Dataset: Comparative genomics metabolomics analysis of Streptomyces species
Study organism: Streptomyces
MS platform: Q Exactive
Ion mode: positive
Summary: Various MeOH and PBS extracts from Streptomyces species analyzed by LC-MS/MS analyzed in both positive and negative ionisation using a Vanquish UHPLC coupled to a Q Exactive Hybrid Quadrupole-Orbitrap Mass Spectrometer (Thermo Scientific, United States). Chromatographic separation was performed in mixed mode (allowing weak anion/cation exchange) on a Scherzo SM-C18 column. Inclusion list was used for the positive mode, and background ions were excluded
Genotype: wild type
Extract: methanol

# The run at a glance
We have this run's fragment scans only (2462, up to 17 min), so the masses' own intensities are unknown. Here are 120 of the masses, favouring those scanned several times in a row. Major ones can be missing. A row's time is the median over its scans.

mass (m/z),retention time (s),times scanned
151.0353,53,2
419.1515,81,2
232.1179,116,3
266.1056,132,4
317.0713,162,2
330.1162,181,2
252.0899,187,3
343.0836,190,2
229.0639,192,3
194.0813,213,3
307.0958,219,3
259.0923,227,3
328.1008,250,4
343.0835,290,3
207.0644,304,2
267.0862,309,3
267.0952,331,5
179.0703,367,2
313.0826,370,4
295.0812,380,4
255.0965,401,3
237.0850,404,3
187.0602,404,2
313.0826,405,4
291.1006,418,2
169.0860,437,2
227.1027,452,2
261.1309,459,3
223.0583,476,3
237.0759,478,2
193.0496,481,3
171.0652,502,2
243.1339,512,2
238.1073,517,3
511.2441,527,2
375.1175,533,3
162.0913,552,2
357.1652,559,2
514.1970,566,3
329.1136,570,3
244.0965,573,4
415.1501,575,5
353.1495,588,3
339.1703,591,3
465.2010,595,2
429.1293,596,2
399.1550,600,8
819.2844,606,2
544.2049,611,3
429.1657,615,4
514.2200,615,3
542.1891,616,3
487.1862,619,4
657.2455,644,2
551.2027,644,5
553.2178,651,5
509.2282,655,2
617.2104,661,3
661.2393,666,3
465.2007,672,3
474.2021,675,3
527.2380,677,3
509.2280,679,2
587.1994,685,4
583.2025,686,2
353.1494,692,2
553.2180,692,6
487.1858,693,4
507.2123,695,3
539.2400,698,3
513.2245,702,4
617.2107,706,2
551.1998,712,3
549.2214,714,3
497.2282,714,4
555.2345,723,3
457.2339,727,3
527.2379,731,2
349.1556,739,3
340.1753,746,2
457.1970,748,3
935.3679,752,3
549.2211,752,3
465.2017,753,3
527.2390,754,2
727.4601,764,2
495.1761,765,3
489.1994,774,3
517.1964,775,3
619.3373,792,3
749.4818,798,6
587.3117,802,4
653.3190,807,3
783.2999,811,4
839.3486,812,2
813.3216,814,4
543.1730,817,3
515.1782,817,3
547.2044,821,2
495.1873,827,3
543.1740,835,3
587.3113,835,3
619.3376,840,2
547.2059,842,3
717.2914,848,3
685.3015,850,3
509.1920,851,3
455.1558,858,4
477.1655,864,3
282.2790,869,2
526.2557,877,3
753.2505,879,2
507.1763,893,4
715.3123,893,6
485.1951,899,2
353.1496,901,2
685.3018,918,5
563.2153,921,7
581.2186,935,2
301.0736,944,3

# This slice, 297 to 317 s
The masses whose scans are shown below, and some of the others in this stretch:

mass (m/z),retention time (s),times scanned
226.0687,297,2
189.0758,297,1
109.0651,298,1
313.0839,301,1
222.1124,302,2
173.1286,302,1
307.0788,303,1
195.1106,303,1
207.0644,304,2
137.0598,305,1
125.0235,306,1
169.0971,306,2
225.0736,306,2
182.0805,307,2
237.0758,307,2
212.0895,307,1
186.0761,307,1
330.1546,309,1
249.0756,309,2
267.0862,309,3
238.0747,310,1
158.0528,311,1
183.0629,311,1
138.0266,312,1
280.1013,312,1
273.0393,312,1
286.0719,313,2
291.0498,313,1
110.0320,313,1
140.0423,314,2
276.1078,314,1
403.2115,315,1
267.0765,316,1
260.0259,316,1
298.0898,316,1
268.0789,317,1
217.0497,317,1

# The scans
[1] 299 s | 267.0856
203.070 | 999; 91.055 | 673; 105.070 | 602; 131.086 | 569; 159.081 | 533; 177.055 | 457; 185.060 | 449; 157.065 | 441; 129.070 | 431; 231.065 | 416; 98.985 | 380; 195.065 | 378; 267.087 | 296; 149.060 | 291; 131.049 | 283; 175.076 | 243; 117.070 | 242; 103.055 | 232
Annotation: Mass differences fit 2 H2O to 231.065, CH2O2 + H2O to 203.070, C6H8O6 to 91.055. C13H15O6+; most likely C13H14O6 as [M+H]+. No structure assigned.

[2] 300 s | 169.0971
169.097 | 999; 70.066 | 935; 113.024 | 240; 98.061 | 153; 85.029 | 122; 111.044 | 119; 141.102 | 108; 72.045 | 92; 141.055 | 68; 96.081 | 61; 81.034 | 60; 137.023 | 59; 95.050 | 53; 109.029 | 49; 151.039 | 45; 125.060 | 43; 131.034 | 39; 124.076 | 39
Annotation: Mass differences fit CO to 141.102. Assigned ions: 141.102 C7H13N2O+, 111.044 C6H7O2+, 98.061 C5H8NO+, 85.029 C4H5O2+, 72.045 C3H6NO+, 70.066 C4H8N+. [M+H]+ of C8H12N2O2; best candidate, uncertain: Cyclo(-Ala-Pro), CC1N=C(O)C2CCCN2C1=O.
Ranked candidates for C8H12N2O2 [M+H]+:
Cyclo(-Ala-Pro), CC1N=C(O)C2CCCN2C1=O 0.67
something else 0.33

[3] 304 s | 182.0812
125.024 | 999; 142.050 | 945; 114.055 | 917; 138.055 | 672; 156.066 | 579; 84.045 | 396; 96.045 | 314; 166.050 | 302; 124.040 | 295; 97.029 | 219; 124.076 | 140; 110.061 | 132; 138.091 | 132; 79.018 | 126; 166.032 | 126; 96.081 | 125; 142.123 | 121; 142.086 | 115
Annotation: Mass differences fit CO2 to 138.091, C3H2O3 to 96.081. Ion formula probably C9H12NO3+.

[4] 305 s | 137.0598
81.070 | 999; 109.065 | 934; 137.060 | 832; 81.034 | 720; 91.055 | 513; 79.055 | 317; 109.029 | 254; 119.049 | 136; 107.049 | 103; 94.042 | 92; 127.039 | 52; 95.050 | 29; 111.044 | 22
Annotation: Composition C8H9O2+; not identified further.

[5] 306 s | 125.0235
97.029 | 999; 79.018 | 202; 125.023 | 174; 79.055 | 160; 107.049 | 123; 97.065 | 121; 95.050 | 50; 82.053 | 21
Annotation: Mass differences fit CO to 97.029, CH2O2 to 79.018. Ion formula probably C6H5O3+.
Ranked candidates:
O=C1C=CC(O)=CC1=O as [M+H]+ (in silico) 0.08
2,5-Furandicarboxaldehyde, O=Cc1ccc(C=O)o1 as [M+H]+ 0.06
cis,cis-muconic acid, O=C(O)C=CC=CC(=O)O as [M+H-H2O]+ 0.05
2-(5-oxofuran-2-ylidene)acetaldehyde, O=CC=C1C=CC(=O)O1 as [M+H]+ 0.03
something else 0.78

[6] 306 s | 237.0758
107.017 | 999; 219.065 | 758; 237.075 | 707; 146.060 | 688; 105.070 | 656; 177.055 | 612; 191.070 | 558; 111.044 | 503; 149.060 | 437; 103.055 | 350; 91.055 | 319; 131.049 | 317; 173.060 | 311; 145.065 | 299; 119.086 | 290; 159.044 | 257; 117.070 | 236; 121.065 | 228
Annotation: Mass differences fit H2O to 219.065, CH2O2 to 191.070, C2H4O2 to 177.055, CH2O2 + H2O to 173.060. Small ions: 119.086 C9H11+, 111.044 C6H7O2+, 105.070 C8H9+, 103.055 C8H7+, 91.055 C7H7+. Commonly read as 91.055 (benzyl or tropylium), though other structures fit.

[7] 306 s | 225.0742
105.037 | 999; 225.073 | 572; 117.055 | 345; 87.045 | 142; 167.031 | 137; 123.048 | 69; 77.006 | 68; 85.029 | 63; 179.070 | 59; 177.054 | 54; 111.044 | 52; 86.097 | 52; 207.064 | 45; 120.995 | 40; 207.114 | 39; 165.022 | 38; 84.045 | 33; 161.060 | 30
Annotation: Small ions: 117.055 C5H9O3+, 111.044 C6H7O2+, 87.045 C4H7O2+.

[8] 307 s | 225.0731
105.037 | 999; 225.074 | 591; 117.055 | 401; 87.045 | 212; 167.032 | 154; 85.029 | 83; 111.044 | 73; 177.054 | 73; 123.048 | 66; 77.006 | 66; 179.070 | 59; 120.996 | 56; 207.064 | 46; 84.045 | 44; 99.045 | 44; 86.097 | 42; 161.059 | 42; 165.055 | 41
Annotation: Ion formula probably C9H14NaO5+. The call may need more than this one scan.

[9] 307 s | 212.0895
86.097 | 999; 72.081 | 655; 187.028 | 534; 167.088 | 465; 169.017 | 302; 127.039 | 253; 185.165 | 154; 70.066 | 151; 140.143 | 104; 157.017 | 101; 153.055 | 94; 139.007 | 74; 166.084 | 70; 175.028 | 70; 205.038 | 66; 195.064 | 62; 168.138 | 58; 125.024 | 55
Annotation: Ion formula probably C8H15NNaO4+. Another ion of the same compound would help confirm this.

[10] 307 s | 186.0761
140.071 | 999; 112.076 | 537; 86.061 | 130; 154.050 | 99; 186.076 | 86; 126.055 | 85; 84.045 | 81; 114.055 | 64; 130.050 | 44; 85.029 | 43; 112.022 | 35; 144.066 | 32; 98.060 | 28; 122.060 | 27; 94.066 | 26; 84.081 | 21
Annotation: Composition C8H12NO4+; not identified further.

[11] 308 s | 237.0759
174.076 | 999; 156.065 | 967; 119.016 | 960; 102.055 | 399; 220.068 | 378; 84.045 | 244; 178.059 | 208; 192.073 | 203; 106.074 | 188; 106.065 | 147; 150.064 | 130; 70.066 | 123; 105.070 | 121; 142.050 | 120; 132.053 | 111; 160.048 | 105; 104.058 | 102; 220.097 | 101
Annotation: Small ions: 156.065 C7H10NO3+, 106.065 C7H8N+, 105.070 C8H9+, 102.055 C4H8NO2+, 84.045 C4H6NO+. Commonly read as 84.045 (glutamate or glutamine fragment), though other structures fit.

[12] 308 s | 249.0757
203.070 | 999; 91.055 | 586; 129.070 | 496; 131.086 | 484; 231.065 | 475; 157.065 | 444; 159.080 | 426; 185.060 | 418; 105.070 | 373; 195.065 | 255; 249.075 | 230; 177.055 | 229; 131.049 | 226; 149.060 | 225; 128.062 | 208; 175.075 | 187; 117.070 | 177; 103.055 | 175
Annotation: Comes out with scan 1, and together they fit one molecule, C13H14O6, as [M+H]+ there and [M+H-H2O]+ here. The ion is then C13H13O5+.

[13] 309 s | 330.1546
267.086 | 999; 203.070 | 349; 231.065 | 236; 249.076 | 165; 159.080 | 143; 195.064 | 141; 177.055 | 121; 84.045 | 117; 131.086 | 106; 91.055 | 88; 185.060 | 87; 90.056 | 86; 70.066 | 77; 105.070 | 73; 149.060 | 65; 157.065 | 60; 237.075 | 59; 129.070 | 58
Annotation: Ion formula probably C15H24NO7+.

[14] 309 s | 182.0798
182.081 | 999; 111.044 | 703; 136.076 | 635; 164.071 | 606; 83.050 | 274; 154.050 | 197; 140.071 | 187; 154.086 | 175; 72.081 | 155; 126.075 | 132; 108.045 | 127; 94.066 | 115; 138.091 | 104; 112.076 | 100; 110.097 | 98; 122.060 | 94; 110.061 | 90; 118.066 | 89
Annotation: Mass differences fit H2O to 164.071, C2H4 to 154.050, C2H2O to 140.071, CO2 to 138.091. C9H12NO3+; most likely C9H11NO3 as [M+H]+. No structure assigned.

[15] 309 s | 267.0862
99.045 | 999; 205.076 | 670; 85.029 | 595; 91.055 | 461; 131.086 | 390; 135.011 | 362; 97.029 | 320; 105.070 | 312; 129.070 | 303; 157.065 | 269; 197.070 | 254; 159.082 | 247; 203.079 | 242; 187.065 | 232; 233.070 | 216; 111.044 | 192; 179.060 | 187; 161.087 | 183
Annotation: Mass differences fit C6H8O6 to 91.055. Fragment formulas: 131.086 C10H11+, 105.070 C8H9+, 99.045 C5H7O2+, 97.029 C5H5O2+, 91.055 C7H7+, 85.029 C4H5O2+. Ion formula probably C13H15O6+.

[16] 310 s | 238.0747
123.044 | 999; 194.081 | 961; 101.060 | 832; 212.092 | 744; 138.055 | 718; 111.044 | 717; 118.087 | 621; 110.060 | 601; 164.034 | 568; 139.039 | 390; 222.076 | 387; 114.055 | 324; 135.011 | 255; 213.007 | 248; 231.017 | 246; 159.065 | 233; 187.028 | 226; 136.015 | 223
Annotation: Small ions: 159.065 C7H11O4+, 118.087 C5H12NO2+, 114.055 C5H8NO2+, 110.060 C6H8NO+, 101.060 C5H9O2+.

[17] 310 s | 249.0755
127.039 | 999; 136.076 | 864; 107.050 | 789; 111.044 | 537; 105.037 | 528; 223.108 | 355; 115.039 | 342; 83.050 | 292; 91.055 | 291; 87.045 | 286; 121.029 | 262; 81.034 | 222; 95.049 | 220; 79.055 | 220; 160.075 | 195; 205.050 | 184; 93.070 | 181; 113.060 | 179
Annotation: Comes out with scan 1, and the two masses fit one molecule, C13H14O6, as [M+H]+ there and [M+H-H2O]+ here. The ion is then C13H13O5+.

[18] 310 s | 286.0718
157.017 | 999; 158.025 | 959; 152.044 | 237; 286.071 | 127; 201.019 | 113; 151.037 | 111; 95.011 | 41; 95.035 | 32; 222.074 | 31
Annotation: Fragment formulas: 158.025 C4H9NNaO2S+, 157.017 C3H9O5S+. C10H17NNaO5S+; most likely C10H17NO5S as [M+Na]+. No structure assigned.

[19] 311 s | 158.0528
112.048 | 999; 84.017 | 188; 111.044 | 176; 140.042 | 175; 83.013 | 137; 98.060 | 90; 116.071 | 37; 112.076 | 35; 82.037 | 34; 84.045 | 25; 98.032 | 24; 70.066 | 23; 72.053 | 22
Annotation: Mass differences fit H2O to 140.042, CH2O2 to 112.048. Composition C7H9O4+; not identified further. What was isolated is the M+1 isotope of that ion.

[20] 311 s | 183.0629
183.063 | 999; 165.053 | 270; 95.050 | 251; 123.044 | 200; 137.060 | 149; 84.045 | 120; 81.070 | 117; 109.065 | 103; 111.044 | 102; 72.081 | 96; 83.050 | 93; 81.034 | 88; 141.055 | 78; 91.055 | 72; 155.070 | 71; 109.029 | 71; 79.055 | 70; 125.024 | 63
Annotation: Mass differences fit H2O to 165.053. Small ions: 141.055 C7H9O3+, 111.044 C6H7O2+, 109.029 C6H5O2+, 83.050 C5H7O+, 81.070 C6H9+.

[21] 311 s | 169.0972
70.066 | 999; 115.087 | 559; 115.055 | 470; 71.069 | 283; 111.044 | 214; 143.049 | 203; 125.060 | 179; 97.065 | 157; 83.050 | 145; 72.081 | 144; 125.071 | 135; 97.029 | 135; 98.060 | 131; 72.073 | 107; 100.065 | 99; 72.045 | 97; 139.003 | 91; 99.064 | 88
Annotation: Peaks explained: 125.060 C7H9O2+, 115.087 C5H11N2O+, 111.044 C6H7O2+, 97.065 C6H9O+, 83.050 C5H7O+, 70.066 C4H8N+. C8H13N2O2+; most likely C8H12N2O2 as [M+H]+. No structure assigned.
Ranked candidates for C8H12N2O2 [M+H]+:
Cyclo(-Ala-Pro), CC1N=C(O)C2CCCN2C1=O 0.08
N-prop-2-enoylpyrrolidine-2-carboxamide, C=CC(=O)NC(=O)C1CCCN1 0.07
something else 0.85

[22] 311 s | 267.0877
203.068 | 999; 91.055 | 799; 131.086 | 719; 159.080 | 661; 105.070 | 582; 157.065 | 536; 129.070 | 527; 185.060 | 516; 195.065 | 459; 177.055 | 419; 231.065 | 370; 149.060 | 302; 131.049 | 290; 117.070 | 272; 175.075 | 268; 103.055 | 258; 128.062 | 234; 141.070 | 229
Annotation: Mass differences fit C6H8O6 to 91.055. Small ions: 159.080 C11H11O+, 157.065 C11H9O+, 131.086 C10H11+, 105.070 C8H9+, 91.055 C7H7+. Commonly read as 91.055 (benzyl or tropylium), though other structures fit.

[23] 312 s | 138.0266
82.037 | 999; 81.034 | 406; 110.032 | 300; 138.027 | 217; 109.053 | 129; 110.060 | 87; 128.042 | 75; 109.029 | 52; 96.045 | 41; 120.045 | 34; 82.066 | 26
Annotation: Mass differences fit CO to 110.032. Composition C7H5O3+; not identified further. What was isolated is the M+1 isotope of that ion.

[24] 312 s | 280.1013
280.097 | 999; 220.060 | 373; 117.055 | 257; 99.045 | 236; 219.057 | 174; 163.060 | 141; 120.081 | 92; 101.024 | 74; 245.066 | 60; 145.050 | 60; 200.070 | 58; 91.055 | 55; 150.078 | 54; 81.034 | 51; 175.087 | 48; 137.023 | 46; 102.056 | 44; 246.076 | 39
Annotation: Mass differences fit H2O + NH3 to 245.066. Small ions: 163.060 C6H11O5+, 120.081 C8H10N+, 117.055 C5H9O3+, 101.024 C4H5O3+, 99.045 C5H7O2+. Commonly read as 163.060 (hexose oxonium), 120.081 (phenylalanine immonium), though other structures fit.

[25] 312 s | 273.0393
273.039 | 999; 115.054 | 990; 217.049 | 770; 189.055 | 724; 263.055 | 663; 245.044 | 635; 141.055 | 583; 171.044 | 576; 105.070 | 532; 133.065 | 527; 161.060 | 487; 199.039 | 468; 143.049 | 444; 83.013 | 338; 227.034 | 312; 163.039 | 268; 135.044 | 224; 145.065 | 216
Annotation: Mass differences fit CO to 245.044, CH2O2 to 227.034, C2H2O3 to 199.039. Fragment formulas: 245.044 C13H9O5+, 217.049 C12H9O4+, 189.055 C11H9O3+, 171.044 C11H7O2+. Composition C14H9O6+; not identified further.

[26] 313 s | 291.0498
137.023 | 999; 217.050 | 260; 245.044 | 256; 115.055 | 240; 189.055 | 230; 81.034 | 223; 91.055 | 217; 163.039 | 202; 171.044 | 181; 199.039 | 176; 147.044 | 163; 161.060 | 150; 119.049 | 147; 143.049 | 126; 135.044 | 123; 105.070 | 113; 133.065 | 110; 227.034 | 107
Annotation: C14H11O7+; most likely C14H10O7 as [M+H]+. No structure assigned.

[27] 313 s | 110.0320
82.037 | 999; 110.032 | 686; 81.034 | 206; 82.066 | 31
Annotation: Mass differences fit CO to 82.037. Ion formula probably C6H5O2+. What was isolated is the M+1 isotope of that ion.

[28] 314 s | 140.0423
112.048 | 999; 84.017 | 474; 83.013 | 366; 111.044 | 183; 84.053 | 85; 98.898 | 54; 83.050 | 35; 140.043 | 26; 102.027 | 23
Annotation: Mass differences fit CO to 112.048. Composition C7H7O3+; not identified further. What was isolated is the M+1 isotope of that ion.

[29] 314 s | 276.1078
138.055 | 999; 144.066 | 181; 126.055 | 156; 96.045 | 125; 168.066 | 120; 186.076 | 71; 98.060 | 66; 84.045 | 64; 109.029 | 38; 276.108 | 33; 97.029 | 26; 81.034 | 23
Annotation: Mass differences fit C5H8O4 to 144.066, C6H12O6 to 96.045. Likely N-Acetylmuramic Acid, CC(=O)NC1C(O)OC(CO)C(O)C1OC(C)C(=O)O (C11H19NO8, [M+H-H2O]+).
Ranked candidates:
N-Acetylmuramic Acid, CC(=O)NC1C(O)OC(CO)C(O)C1OC(C)C(=O)O as [M+H-H2O]+ 0.77
CC(O)=NC1C2OCC(O2)C(O)C1OC(C)C(=O)O as [M+H]+ 0.13
something else 0.10

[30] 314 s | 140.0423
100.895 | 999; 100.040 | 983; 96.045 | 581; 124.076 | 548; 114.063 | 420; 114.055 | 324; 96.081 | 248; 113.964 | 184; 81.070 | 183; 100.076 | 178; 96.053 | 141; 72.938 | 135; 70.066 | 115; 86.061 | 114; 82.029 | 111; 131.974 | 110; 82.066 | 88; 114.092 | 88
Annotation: Mass differences fit CO2 to 96.053.

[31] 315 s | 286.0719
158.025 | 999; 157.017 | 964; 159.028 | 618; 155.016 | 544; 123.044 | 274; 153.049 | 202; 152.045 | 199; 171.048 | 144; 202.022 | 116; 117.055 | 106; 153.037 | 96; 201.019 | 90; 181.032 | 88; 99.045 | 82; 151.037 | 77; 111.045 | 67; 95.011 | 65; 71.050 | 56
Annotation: Ion formula probably C10H17NNaO5S+. This scan alone may not settle the call.

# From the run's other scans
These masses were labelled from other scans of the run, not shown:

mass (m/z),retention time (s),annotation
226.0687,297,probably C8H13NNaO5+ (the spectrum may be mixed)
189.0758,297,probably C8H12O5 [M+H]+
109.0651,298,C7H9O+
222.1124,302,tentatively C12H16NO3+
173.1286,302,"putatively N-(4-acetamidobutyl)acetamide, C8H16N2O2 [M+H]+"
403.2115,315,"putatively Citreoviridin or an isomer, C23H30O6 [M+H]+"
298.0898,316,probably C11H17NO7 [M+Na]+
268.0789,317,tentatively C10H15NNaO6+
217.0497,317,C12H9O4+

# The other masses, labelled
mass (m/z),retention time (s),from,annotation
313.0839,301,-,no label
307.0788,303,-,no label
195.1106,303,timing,probably [M+Na]+ of the molecule that gives 173.1286 (putatively N-(4-acetamidobutyl)acetamide)
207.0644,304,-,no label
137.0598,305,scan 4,C8H9O2+
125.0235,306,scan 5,tentatively C6H5O3+
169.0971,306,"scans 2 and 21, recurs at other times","tentatively Cyclo(-Ala-Pro), C8H12N2O2 [M+H]+ (perhaps background, or a peak's tail)"
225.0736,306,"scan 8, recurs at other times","tentatively C9H14NaO5+ (perhaps background, or a peak's tail)"
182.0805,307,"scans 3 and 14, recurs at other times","probably C9H11NO3 [M+H]+ (perhaps background, or a peak's tail)"
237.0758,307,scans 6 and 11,no label
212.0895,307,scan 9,tentatively C8H15NNaO4+
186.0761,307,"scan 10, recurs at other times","C8H12NO4+ (perhaps background, or a peak's tail)"
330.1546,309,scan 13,tentatively C15H24NO7+
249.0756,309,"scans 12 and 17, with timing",probably [M+H-H2O]+ of the molecule that gives 267.0862 (C13H14O6)
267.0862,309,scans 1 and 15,probably C13H14O6 [M+H]+
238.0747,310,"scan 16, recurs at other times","no label (perhaps background, or a peak's tail)"
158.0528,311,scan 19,perhaps an isotope peak of C7H9O4+
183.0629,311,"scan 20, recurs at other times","no label (perhaps background, or a peak's tail)"
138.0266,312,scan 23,perhaps an isotope peak of C7H5O3+
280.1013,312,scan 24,no label
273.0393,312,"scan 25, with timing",probably [M+H-H2O]+ of the molecule that gives 291.0498 (C14H10O7)
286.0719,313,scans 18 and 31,probably C10H17NO5S [M+Na]+
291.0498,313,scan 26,probably C14H10O7 [M+H]+
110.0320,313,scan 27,perhaps an isotope peak of C6H5O2+
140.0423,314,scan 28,perhaps an isotope peak of C7H7O3+
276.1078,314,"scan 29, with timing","likely N-Acetylmuramic Acid, C11H19NO8 [M+H-H2O]+, though it may just be [M+H]+ of the molecule that gives 298.0898 (C11H17NO7)"
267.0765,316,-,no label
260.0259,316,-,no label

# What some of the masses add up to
- At 302 s, 2 masses probably come from one molecule, putatively N-(4-acetamidobutyl)acetamide (C8H16N2O2): 173.1286 [M+H]+ and 195.1106 [M+Na]+.
- At 309 s, 2 masses probably come from one molecule, C13H14O6: 267.0862 [M+H]+ and 249.0756 [M+H-H2O]+.
- At 313 s, 2 masses probably come from one molecule, C14H10O7: 291.0498 [M+H]+ and 273.0393 [M+H-H2O]+.